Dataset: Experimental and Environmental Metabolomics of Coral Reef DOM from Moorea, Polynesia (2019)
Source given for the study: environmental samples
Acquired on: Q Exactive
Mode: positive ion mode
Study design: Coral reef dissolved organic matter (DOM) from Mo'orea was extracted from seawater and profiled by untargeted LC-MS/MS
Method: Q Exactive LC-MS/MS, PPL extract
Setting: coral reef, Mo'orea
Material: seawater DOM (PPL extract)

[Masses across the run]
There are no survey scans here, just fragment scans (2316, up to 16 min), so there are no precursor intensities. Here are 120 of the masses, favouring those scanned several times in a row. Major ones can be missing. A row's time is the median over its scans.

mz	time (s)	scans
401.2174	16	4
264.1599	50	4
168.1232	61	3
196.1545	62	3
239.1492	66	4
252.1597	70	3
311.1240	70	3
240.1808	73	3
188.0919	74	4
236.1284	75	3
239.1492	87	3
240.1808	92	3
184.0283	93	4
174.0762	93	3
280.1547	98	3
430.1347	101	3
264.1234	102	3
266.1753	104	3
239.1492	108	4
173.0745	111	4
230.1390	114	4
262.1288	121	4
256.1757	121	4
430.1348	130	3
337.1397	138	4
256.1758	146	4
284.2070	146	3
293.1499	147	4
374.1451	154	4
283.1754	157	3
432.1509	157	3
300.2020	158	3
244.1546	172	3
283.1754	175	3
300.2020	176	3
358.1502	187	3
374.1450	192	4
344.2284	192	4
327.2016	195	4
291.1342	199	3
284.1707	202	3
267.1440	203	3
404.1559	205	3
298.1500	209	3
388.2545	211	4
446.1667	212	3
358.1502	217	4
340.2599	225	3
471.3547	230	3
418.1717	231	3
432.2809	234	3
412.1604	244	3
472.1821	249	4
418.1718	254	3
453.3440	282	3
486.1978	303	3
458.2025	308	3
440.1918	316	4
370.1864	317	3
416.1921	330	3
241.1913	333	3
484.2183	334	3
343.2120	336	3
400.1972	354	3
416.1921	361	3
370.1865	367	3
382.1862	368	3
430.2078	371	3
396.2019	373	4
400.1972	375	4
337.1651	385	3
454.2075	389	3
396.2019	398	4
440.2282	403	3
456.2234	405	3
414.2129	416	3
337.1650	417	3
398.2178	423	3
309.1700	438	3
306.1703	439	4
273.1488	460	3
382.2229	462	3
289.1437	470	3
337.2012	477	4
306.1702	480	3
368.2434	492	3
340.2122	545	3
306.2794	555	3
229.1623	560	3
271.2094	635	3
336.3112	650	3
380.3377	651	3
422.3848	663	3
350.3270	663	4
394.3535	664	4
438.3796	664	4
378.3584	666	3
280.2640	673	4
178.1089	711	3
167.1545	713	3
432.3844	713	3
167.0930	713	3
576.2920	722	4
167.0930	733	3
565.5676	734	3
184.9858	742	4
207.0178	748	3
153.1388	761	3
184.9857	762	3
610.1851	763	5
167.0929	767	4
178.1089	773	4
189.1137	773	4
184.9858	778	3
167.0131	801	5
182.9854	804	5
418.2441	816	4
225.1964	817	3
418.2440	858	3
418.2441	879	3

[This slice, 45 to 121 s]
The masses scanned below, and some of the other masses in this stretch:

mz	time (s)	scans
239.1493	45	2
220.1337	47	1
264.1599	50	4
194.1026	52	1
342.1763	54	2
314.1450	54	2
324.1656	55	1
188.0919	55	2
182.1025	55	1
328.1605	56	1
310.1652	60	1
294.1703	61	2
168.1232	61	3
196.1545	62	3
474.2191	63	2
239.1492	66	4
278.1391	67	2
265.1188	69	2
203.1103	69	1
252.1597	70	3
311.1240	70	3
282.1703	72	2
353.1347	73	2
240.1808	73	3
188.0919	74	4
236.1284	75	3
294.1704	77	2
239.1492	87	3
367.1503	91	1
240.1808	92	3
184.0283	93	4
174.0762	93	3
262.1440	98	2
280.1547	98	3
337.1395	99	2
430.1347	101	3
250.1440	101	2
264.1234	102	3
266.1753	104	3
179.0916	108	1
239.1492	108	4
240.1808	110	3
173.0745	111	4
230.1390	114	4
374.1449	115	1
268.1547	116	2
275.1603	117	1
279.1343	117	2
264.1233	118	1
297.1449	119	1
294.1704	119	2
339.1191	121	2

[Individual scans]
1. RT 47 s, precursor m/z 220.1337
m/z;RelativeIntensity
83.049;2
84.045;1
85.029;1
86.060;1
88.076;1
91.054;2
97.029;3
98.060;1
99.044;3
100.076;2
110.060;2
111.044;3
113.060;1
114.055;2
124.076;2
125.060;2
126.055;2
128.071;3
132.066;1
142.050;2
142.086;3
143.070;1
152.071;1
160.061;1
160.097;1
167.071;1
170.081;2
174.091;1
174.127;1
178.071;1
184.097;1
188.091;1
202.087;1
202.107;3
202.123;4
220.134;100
The ion is C13H18NO2+.
Annotated peaks:
- 83.049 C5H7O+
- 84.045 C4H6NO+
- 85.029 C4H5O2+
- 86.060 C4H8NO+
- 88.076 C4H10NO+
- 91.054 C7H7+
- 97.029 C5H5O2+
- 98.060 C5H8NO+
- 99.044 C5H7O2+
- 100.076 C5H10NO+
- 110.060 C6H8NO+
- 111.044 C6H7O2+
- 113.060 C6H9O2+
- 114.055 C5H8NO2+
- 124.076 C7H10NO+ loss of C6H8O
- 125.060 C7H9O2+ loss of C6H9N
- 126.055 C6H8NO2+ loss of C7H10
- 128.071 C6H10NO2+ loss of C7H8
- 142.086 C7H12NO2+ loss of C6H6
- 152.071 C8H10NO2+ loss of C5H8
- 174.091 C11H12NO+ loss of C2H6O
- 202.123 C13H16NO+ loss of H2O
- 220.134 C13H18NO2+ (precursor)

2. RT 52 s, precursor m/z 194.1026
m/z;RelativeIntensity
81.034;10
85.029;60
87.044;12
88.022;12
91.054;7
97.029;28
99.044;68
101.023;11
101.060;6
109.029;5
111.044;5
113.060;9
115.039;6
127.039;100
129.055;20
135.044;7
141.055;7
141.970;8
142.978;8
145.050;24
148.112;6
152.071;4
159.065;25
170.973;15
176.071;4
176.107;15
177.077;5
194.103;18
Ion C7H16NO5+, likely [M+NH4]+ of C7H12O5; structure open.
Annotated peaks:
- 81.034 C5H5O+
- 85.029 C4H5O2+
- 87.044 C4H7O2+
- 97.029 C5H5O2+
- 99.044 C5H7O2+
- 101.023 C4H5O3+
- 101.060 C5H9O2+ loss of C2H7NO3
- 109.029 C6H5O2+
- 111.044 C6H7O2+
- 113.060 C6H9O2+
- 115.039 C5H7O3+
- 127.039 C6H7O3+
- 129.055 C6H9O3+
- 141.055 C7H9O3+ loss of 2 H2O + NH3
- 145.050 C6H9O4+
- 159.065 C7H11O4+ loss of H2O + NH3
- 194.103 C7H16NO5+ (precursor)

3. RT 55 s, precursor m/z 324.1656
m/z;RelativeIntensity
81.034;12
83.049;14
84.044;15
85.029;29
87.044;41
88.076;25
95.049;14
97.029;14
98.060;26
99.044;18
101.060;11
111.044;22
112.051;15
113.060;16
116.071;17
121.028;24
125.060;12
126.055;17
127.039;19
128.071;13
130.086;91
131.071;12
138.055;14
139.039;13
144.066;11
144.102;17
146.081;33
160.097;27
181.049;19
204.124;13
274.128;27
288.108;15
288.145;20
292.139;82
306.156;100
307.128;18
The ion is C13H26NO8+.
Annotated peaks:
- 81.034 C5H5O+
- 83.049 C5H7O+
- 84.044 C4H6NO+
- 85.029 C4H5O2+
- 87.044 C4H7O2+
- 88.076 C4H10NO+
- 95.049 C6H7O+
- 97.029 C5H5O2+
- 98.060 C5H8NO+
- 99.044 C5H7O2+
- 101.060 C5H9O2+
- 111.044 C6H7O2+
- 113.060 C6H9O2+
- 116.071 C5H10NO2+
- 121.028 C7H5O2+
- 125.060 C7H9O2+
- 126.055 C6H8NO2+
- 127.039 C6H7O3+
- 128.071 C6H10NO2+
- 130.086 C6H12NO2+
- 131.071 C6H11O3+
- 138.055 C7H8NO2+
- 139.039 C7H7O3+
- 144.066 C6H10NO3+
- 144.102 C7H14NO2+
- 146.081 C6H12NO3+
- 160.097 C7H14NO3+
- 204.124 C9H18NO4+
- 274.128 C12H20NO6+
- 288.145 C13H22NO6+ loss of 2 H2O
- 292.139 C12H22NO7+ loss of CH4O
- 306.156 C13H24NO7+ loss of H2O

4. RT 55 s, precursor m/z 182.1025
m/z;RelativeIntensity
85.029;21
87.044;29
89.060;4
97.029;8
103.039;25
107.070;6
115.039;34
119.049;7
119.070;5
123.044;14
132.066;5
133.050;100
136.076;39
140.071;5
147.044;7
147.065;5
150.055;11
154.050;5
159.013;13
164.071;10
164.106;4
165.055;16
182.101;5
Ion C6H16NO5+, likely [M+NH4]+ of C6H12O5; structure open.
Annotated peaks:
- 85.029 C4H5O2+
- 87.044 C4H7O2+
- 89.060 C4H9O2+ loss of C2H7NO3
- 97.029 C5H5O2+
- 103.039 C4H7O3+
- 107.070 C4H11O3+ loss of C2H5NO2
- 115.039 C5H7O3+
- 119.070 C5H11O3+ loss of CH5NO2
- 133.050 C5H9O4+
- 147.065 C6H11O4+ loss of H2O + NH3
- 182.101 C6H16NO5+ (precursor)

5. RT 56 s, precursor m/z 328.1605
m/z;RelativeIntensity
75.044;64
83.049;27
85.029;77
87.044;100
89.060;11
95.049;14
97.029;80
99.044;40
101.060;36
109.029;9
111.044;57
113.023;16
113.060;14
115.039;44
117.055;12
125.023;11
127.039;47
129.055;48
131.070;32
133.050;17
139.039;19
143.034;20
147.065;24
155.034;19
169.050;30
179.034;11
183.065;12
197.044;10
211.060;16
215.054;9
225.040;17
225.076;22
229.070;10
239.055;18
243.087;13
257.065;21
Ion C12H26NO9+, likely [M+NH4]+ of C12H22O9; structure open. Class: Organooxygen compounds.
Annotated peaks:
- 75.044 C3H7O2+
- 83.049 C5H7O+
- 85.029 C4H5O2+
- 87.044 C4H7O2+
- 89.060 C4H9O2+
- 95.049 C6H7O+
- 97.029 C5H5O2+
- 99.044 C5H7O2+
- 101.060 C5H9O2+
- 109.029 C6H5O2+
- 111.044 C6H7O2+
- 113.023 C5H5O3+
- 113.060 C6H9O2+
- 115.039 C5H7O3+
- 117.055 C5H9O3+
- 125.023 C6H5O3+
- 127.039 C6H7O3+
- 129.055 C6H9O3+
- 131.070 C6H11O3+
- 133.050 C5H9O4+
- 139.039 C7H7O3+
- 143.034 C6H7O4+
- 147.065 C6H11O4+
- 155.034 C7H7O4+
- 169.050 C8H9O4+
- 179.034 C9H7O4+
- 183.065 C9H11O4+
- 197.044 C9H9O5+
- 211.060 C10H11O5+
- 225.076 C11H13O5+
- 243.087 C11H15O6+

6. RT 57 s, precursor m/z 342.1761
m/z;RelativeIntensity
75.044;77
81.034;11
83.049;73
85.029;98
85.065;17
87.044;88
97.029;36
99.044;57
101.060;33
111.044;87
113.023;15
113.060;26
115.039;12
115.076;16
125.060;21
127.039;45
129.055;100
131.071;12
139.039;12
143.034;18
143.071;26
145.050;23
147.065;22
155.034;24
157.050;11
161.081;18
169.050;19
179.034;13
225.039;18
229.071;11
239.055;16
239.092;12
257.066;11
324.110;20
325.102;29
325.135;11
Ion C13H28NO9+, likely [M+NH4]+ of C13H24O9; structure open. Class: Organooxygen compounds.
Annotated peaks:
- 75.044 C3H7O2+
- 81.034 C5H5O+
- 83.049 C5H7O+
- 85.029 C4H5O2+
- 85.065 C5H9O+
- 87.044 C4H7O2+
- 97.029 C5H5O2+
- 99.044 C5H7O2+
- 101.060 C5H9O2+
- 111.044 C6H7O2+
- 113.023 C5H5O3+
- 113.060 C6H9O2+
- 115.039 C5H7O3+
- 115.076 C6H11O2+
- 125.060 C7H9O2+
- 127.039 C6H7O3+
- 129.055 C6H9O3+
- 131.071 C6H11O3+
- 139.039 C7H7O3+
- 143.034 C6H7O4+
- 143.071 C7H11O3+
- 145.050 C6H9O4+
- 147.065 C6H11O4+
- 155.034 C7H7O4+
- 157.050 C7H9O4+
- 161.081 C7H13O4+
- 169.050 C8H9O4+
- 179.034 C9H7O4+
- 229.071 C10H13O6+
- 239.092 C12H15O5+

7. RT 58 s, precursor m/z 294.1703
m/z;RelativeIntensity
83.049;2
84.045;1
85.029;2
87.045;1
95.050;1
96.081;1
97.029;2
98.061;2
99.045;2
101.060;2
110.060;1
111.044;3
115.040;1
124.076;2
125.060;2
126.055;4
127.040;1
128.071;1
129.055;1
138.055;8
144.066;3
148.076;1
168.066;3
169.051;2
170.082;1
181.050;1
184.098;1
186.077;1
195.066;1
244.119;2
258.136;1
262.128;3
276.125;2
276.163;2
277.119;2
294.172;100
Tentative composition C16H24NO4+.
Annotated peaks:
- 83.049 C5H7O+
- 84.045 C4H6NO+
- 85.029 C4H5O2+
- 87.045 C4H7O2+
- 95.050 C6H7O+
- 96.081 C6H10N+
- 97.029 C5H5O2+
- 98.061 C5H8NO+
- 99.045 C5H7O2+
- 101.060 C5H9O2+
- 110.060 C6H8NO+
- 111.044 C6H7O2+
- 115.040 C5H7O3+
- 124.076 C7H10NO+
- 125.060 C7H9O2+
- 126.055 C6H8NO2+
- 127.040 C6H7O3+
- 128.071 C6H10NO2+
- 129.055 C6H9O3+
- 138.055 C7H8NO2+
- 144.066 C6H10NO3+
- 148.076 C9H10NO+
- 168.066 C8H10NO3+
- 169.051 C8H9O4+
- 170.082 C8H12NO3+
- 181.050 C9H9O4+
- 184.098 C9H14NO3+
- 186.077 C8H12NO4+
- 195.066 C10H11O4+ loss of C6H13N
- 294.172 C16H24NO4+ (precursor)

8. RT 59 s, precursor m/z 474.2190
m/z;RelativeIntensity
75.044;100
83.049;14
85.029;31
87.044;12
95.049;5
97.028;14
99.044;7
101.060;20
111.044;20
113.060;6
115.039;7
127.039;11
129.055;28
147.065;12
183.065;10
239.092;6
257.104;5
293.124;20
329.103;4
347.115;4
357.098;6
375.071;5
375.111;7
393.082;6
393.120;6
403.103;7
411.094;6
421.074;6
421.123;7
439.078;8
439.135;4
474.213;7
Ion C18H36NO13+, likely [M+NH4]+ of C18H32O13; structure open.
Annotated peaks:
- 75.044 C3H7O2+
- 83.049 C5H7O+
- 85.029 C4H5O2+
- 87.044 C4H7O2+
- 95.049 C6H7O+
- 97.028 C5H5O2+
- 99.044 C5H7O2+
- 101.060 C5H9O2+
- 111.044 C6H7O2+
- 113.060 C6H9O2+
- 115.039 C5H7O3+
- 127.039 C6H7O3+
- 129.055 C6H9O3+
- 147.065 C6H11O4+
- 183.065 C9H11O4+
- 239.092 C12H15O5+
- 293.124 C12H21O8+

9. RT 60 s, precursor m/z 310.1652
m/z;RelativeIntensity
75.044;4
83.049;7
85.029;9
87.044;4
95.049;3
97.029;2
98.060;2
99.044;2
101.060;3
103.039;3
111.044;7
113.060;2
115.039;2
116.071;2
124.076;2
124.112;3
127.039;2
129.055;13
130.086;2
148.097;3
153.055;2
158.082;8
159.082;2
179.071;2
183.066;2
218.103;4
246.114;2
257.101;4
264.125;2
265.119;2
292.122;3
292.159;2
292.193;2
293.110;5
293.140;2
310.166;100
The ion is C16H24NO5+.
Annotated peaks:
- 75.044 C3H7O2+
- 83.049 C5H7O+
- 85.029 C4H5O2+
- 87.044 C4H7O2+
- 95.049 C6H7O+
- 97.029 C5H5O2+
- 98.060 C5H8NO+
- 99.044 C5H7O2+
- 101.060 C5H9O2+
- 103.039 C4H7O3+
- 111.044 C6H7O2+
- 113.060 C6H9O2+
- 115.039 C5H7O3+
- 116.071 C5H10NO2+
- 124.076 C7H10NO+
- 124.112 C8H14N+
- 127.039 C6H7O3+
- 129.055 C6H9O3+
- 130.086 C6H12NO2+
- 148.097 C6H14NO3+
- 153.055 C8H9O3+
- 158.082 C7H12NO3+
- 179.071 C10H11O3+
- 183.066 C9H11O4+
- 218.103 C9H16NO5+ loss of C7H8
- 310.166 C16H24NO5+ (precursor)

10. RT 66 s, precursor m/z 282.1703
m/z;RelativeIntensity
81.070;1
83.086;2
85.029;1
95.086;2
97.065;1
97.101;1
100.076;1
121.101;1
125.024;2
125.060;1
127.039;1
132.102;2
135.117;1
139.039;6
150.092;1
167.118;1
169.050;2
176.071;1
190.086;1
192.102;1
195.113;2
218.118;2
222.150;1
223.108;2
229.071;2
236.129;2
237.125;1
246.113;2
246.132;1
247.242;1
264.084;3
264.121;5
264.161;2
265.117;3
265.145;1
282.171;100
The ion is C15H24NO4+.
Annotated peaks:
- 81.070 C6H9+
- 83.086 C6H11+
- 85.029 C4H5O2+
- 95.086 C7H11+
- 97.065 C6H9O+
- 97.101 C7H13+
- 100.076 C5H10NO+
- 121.101 C9H13+
- 125.024 C6H5O3+
- 125.060 C7H9O2+
- 127.039 C6H7O3+
- 132.102 C6H14NO2+
- 135.117 C10H15+
- 139.039 C7H7O3+
- 150.092 C9H12NO+
- 169.050 C8H9O4+
- 192.102 C11H14NO2+ loss of C4H10O2
- 218.118 C13H16NO2+
- 222.150 C13H20NO2+ loss of C2H4O2
- 236.129 C13H18NO3+ loss of C2H6O
- 282.171 C15H24NO4+ (precursor)

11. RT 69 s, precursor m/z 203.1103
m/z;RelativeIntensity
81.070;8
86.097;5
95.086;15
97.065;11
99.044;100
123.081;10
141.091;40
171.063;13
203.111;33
Tentative composition C10H19O2S+.
Annotated peaks:
- 81.070 C6H9+
- 95.086 C7H11+
- 97.065 C6H9O+
- 99.044 C5H7O2+
- 123.081 C8H11O+
- 141.091 C8H13O2+ loss of C2H6S
- 203.111 C10H19O2S+ (precursor)

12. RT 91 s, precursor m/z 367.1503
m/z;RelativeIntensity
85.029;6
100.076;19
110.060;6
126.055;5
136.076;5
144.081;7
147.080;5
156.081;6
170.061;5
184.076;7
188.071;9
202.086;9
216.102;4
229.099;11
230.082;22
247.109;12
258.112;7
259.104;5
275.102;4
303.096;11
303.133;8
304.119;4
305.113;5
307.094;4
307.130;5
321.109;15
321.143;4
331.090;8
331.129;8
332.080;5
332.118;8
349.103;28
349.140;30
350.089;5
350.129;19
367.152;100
Ion C17H23N2O7+, likely [M+H]+ of C17H22N2O7; structure open.
Annotated peaks:
- 85.029 C4H5O2+
- 100.076 C5H10NO+
- 110.060 C6H8NO+
- 126.055 C6H8NO2+
- 136.076 C8H10NO+
- 144.081 C10H10N+
- 147.080 C10H11O+
- 156.081 C11H10N+
- 170.061 C11H8NO+
- 184.076 C12H10NO+
- 188.071 C11H10NO2+
- 202.086 C12H12NO2+
- 216.102 C13H14NO2+
- 230.082 C13H12NO3+
- 247.109 C13H15N2O3+
- 258.112 C15H16NO3+
- 304.119 C16H18NO5+ loss of CH5NO2
- 305.113 C15H17N2O5+ loss of C2H6O2
- 307.094 C14H15N2O6+ loss of C3H8O
- 307.130 C15H19N2O5+ loss of C2H4O2
- 321.109 C15H17N2O6+ loss of C2H6O
- 331.129 C17H19N2O5+ loss of 2 H2O
- 349.140 C17H21N2O6+ loss of H2O
- 367.152 C17H23N2O7+ (precursor)

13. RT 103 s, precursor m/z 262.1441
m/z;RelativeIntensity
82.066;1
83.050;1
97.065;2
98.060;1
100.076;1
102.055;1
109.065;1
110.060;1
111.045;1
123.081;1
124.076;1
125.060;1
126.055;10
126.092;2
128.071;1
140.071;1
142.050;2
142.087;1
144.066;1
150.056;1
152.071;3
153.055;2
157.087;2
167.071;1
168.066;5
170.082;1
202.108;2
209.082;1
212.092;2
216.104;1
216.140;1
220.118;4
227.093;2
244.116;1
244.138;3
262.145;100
The ion is C15H20NO3+.
Annotated peaks:
- 82.066 C5H8N+
- 83.050 C5H7O+
- 97.065 C6H9O+
- 98.060 C5H8NO+
- 100.076 C5H10NO+
- 102.055 C4H8NO2+
- 109.065 C7H9O+
- 110.060 C6H8NO+
- 111.045 C6H7O2+
- 123.081 C8H11O+
- 124.076 C7H10NO+
- 125.060 C7H9O2+
- 126.055 C6H8NO2+
- 126.092 C7H12NO+
- 128.071 C6H10NO2+
- 140.071 C7H10NO2+
- 142.050 C6H8NO3+
- 142.087 C7H12NO2+
- 144.066 C6H10NO3+
- 150.056 C8H8NO2+
- 152.071 C8H10NO2+
- 153.055 C8H9O3+
- 157.087 C8H13O3+
- 167.071 C9H11O3+ loss of C6H9N
- 168.066 C8H10NO3+ loss of C7H10
- 170.082 C8H12NO3+ loss of C7H8
- 262.145 C15H20NO3+ (precursor)

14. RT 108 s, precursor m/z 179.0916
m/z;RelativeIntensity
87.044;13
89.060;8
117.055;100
Ion C7H15O5+, likely [M+H]+ of C7H14O5; structure open.
Possible structures for C7H14O5 [M+H]+ (probability):
- 2-(2-hydroxyethoxy)ethyl 2-methoxyacetate, COCC(=O)OCCOCCO 17%
- not listed 83%
Annotated peaks:
- 87.044 C4H7O2+ loss of C3H8O3
- 89.060 C4H9O2+ loss of C3H6O3
- 117.055 C5H9O3+ loss of C2H6O2

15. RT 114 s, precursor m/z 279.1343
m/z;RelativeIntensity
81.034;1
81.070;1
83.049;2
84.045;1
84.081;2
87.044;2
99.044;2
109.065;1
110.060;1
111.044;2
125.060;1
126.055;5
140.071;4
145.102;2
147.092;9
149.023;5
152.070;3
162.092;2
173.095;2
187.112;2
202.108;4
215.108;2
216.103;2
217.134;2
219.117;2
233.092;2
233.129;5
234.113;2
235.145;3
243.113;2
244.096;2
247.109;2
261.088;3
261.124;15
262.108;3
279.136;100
Tentative composition C14H19N2O4+.
Annotated peaks:
- 81.034 C5H5O+
- 81.070 C6H9+
- 83.049 C5H7O+
- 84.045 C4H6NO+
- 84.081 C5H10N+
- 87.044 C4H7O2+
- 99.044 C5H7O2+
- 109.065 C7H9O+
- 110.060 C6H8NO+
- 111.044 C6H7O2+
- 125.060 C7H9O2+
- 126.055 C6H8NO2+
- 140.071 C7H10NO2+
- 145.102 C11H13+
- 147.092 C9H11N2+
- 149.023 C8H5O3+
- 152.070 C8H10NO2+
- 162.092 C10H12NO+
- 173.095 C12H13O+
- 187.112 C13H15O+ loss of CH4N2O3
- 202.108 C9H16NO4+ loss of C5H3N
- 216.103 C13H14NO2+ loss of CH5NO2
- 217.134 C13H17N2O+ loss of CH2O3
- 233.092 C12H13N2O3+ loss of C2H6O
- 233.129 C13H17N2O2+ loss of CH2O2
- 234.113 C13H16NO3+ loss of CH3NO
- 235.145 C13H19N2O2+ loss of CO2
- 243.113 C14H15N2O2+ loss of 2 H2O
- 261.124 C14H17N2O3+ loss of H2O
- 262.108 C14H16NO4+ loss of NH3
- 279.136 C14H19N2O4+ (precursor)

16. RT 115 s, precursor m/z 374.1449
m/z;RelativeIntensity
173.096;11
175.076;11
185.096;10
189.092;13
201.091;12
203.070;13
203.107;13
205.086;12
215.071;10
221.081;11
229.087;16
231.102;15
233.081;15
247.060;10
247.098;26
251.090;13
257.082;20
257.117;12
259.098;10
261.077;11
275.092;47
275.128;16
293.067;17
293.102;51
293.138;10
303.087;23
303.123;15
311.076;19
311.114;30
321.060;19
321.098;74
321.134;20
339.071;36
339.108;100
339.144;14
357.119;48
Ion C16H24NO9+, likely [M+NH4]+ of C16H20O9; structure open.
Annotated peaks:
- 173.096 C12H13O+
- 175.076 C11H11O2+
- 185.096 C13H13O+
- 189.092 C12H13O2+
- 201.091 C13H13O2+
- 203.070 C12H11O3+
- 203.107 C13H15O2+
- 205.086 C12H13O3+
- 215.071 C13H11O3+
- 221.081 C12H13O4+
- 229.087 C14H13O3+
- 231.102 C14H15O3+
- 233.081 C13H13O4+
- 247.060 C13H11O5+
- 247.098 C14H15O4+
- 257.082 C15H13O4+
- 261.077 C14H13O5+
- 275.092 C15H15O5+
- 293.067 C14H13O7+
- 293.102 C15H17O6+
- 303.087 C16H15O6+
- 311.076 C14H15O8+
- 311.114 C15H19O7+ loss of CH5NO2
- 321.098 C16H17O7+ loss of 2 H2O + NH3
- 339.108 C16H19O8+ loss of H2O + NH3
- 357.119 C16H21O9+ loss of NH3

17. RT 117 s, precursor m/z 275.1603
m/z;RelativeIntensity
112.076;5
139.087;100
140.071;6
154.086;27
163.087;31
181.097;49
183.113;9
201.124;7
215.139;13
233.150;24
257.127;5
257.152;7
The ion is C12H23N2O5+.
Annotated peaks:
- 112.076 C6H10NO+
- 139.087 C7H11N2O+
- 140.071 C7H10NO2+
- 154.086 C8H12NO2+
- 163.087 C9H11N2O+
- 181.097 C9H13N2O2+
- 183.113 C9H15N2O2+ loss of C3H8O3
- 201.124 C9H17N2O3+ loss of C3H6O2
- 215.139 C10H19N2O3+ loss of C2H4O2
- 233.150 C10H21N2O4+ loss of C2H2O

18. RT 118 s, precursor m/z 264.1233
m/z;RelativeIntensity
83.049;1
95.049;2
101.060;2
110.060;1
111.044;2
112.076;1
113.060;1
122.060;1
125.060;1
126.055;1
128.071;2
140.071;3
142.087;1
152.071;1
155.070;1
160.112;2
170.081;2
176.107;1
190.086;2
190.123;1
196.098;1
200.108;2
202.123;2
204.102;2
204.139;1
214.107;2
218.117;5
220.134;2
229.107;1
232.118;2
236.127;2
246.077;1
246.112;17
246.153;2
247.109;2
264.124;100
The ion is C14H18NO4+.
Annotated peaks:
- 83.049 C5H7O+
- 95.049 C6H7O+
- 101.060 C5H9O2+
- 110.060 C6H8NO+
- 111.044 C6H7O2+
- 112.076 C6H10NO+
- 113.060 C6H9O2+
- 122.060 C7H8NO+
- 125.060 C7H9O2+
- 126.055 C6H8NO2+
- 128.071 C6H10NO2+
- 140.071 C7H10NO2+
- 142.087 C7H12NO2+
- 152.071 C8H10NO2+
- 155.070 C8H11O3+
- 160.112 C11H14N+
- 170.081 C8H12NO3+ loss of C6H6O
- 176.107 C11H14NO+ loss of C3H4O3
- 190.086 C11H12NO2+ loss of C3H6O2
- 190.123 C12H16NO+ loss of C2H2O3
- 196.098 C10H14NO3+ loss of C4H4O
- 200.108 C13H14NO+ loss of CH2O2 + H2O
- 202.123 C13H16NO+ loss of CH2O3
- 204.102 C12H14NO2+ loss of C2H4O2
- 214.107 C10H16NO4+ loss of C4H2
- 218.117 C13H16NO2+ loss of CH2O2
- 220.134 C13H18NO2+ loss of CO2
- 246.112 C14H16NO3+ loss of H2O
- 264.124 C14H18NO4+ (precursor)

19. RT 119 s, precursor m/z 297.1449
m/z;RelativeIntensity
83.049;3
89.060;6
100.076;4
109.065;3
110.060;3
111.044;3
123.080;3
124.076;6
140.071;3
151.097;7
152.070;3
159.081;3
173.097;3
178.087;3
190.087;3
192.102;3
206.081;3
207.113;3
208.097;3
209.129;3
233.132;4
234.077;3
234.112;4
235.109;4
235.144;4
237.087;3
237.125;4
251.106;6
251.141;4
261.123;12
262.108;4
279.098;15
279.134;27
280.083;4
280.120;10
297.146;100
The ion is C14H21N2O5+.
Annotated peaks:
- 83.049 C5H7O+
- 89.060 C4H9O2+
- 100.076 C5H10NO+
- 109.065 C7H9O+
- 110.060 C6H8NO+
- 111.044 C6H7O2+
- 123.080 C8H11O+
- 124.076 C7H10NO+
- 140.071 C7H10NO2+
- 151.097 C6H15O4+
- 152.070 C8H10NO2+
- 159.081 C11H11O+
- 173.097 C12H13O+
- 178.087 C10H12NO2+
- 190.087 C11H12NO2+
- 192.102 C11H14NO2+
- 206.081 C11H12NO3+ loss of C3H9NO2
- 207.113 C11H15N2O2+ loss of C3H6O3
- 208.097 C11H14NO3+ loss of C3H7NO2
- 209.129 C11H17N2O2+ loss of C3H4O3
- 234.077 C12H12NO4+
- 234.112 C13H16NO3+ loss of CH5NO2
- 235.109 C12H15N2O3+ loss of C2H6O2
- 235.144 C13H19N2O2+ loss of CH2O3
- 237.087 C11H13N2O4+ loss of C3H8O
- 261.123 C14H17N2O3+ loss of 2 H2O
- 262.108 C14H16NO4+ loss of H2O + NH3
- 279.134 C14H19N2O4+ loss of H2O
- 297.146 C14H21N2O5+ (precursor)

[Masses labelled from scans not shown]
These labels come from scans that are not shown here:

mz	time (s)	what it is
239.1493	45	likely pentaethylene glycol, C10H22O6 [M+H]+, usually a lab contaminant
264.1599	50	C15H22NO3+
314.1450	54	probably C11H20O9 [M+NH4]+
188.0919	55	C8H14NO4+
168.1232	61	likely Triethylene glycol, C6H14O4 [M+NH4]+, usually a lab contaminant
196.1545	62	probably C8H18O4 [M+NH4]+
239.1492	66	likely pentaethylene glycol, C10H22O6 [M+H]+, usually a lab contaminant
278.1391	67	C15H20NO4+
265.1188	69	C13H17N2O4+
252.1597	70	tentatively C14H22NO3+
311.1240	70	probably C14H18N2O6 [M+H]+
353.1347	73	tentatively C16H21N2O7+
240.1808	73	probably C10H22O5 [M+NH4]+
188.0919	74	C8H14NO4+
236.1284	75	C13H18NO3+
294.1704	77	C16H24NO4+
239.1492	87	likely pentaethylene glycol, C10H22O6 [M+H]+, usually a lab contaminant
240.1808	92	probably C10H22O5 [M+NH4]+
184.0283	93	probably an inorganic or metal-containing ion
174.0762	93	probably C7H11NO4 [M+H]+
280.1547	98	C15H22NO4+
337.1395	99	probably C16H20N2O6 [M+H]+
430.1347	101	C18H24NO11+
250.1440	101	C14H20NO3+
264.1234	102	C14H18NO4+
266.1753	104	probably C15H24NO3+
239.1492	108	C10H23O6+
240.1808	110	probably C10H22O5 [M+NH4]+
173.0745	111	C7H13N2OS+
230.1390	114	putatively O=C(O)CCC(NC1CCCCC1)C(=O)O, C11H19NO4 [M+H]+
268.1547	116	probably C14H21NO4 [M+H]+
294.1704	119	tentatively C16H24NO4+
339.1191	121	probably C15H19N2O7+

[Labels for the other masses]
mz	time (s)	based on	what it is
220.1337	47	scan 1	C13H18NO2+
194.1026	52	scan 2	probably C7H12O5 [M+NH4]+
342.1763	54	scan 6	probably C13H24O9 [M+NH4]+
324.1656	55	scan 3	C13H26NO8+
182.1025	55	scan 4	probably C6H12O5 [M+NH4]+
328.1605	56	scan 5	probably C12H22O9 [M+NH4]+
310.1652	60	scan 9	C16H24NO5+
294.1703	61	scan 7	tentatively C16H24NO4+
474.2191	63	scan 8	probably C18H32O13 [M+NH4]+
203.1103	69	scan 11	tentatively C10H19O2S+
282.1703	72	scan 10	C15H24NO4+
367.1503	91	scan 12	probably C17H22N2O7 [M+H]+
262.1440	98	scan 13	C15H20NO3+
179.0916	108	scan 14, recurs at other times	probably C7H14O5 [M+H]+ (perhaps background, or a peak's tail)
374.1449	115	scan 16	probably C16H20O9 [M+NH4]+
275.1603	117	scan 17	C12H23N2O5+
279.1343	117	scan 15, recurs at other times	tentatively C14H19N2O4+ (perhaps background, or a peak's tail)
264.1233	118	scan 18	C14H18NO4+
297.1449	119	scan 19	C14H21N2O5+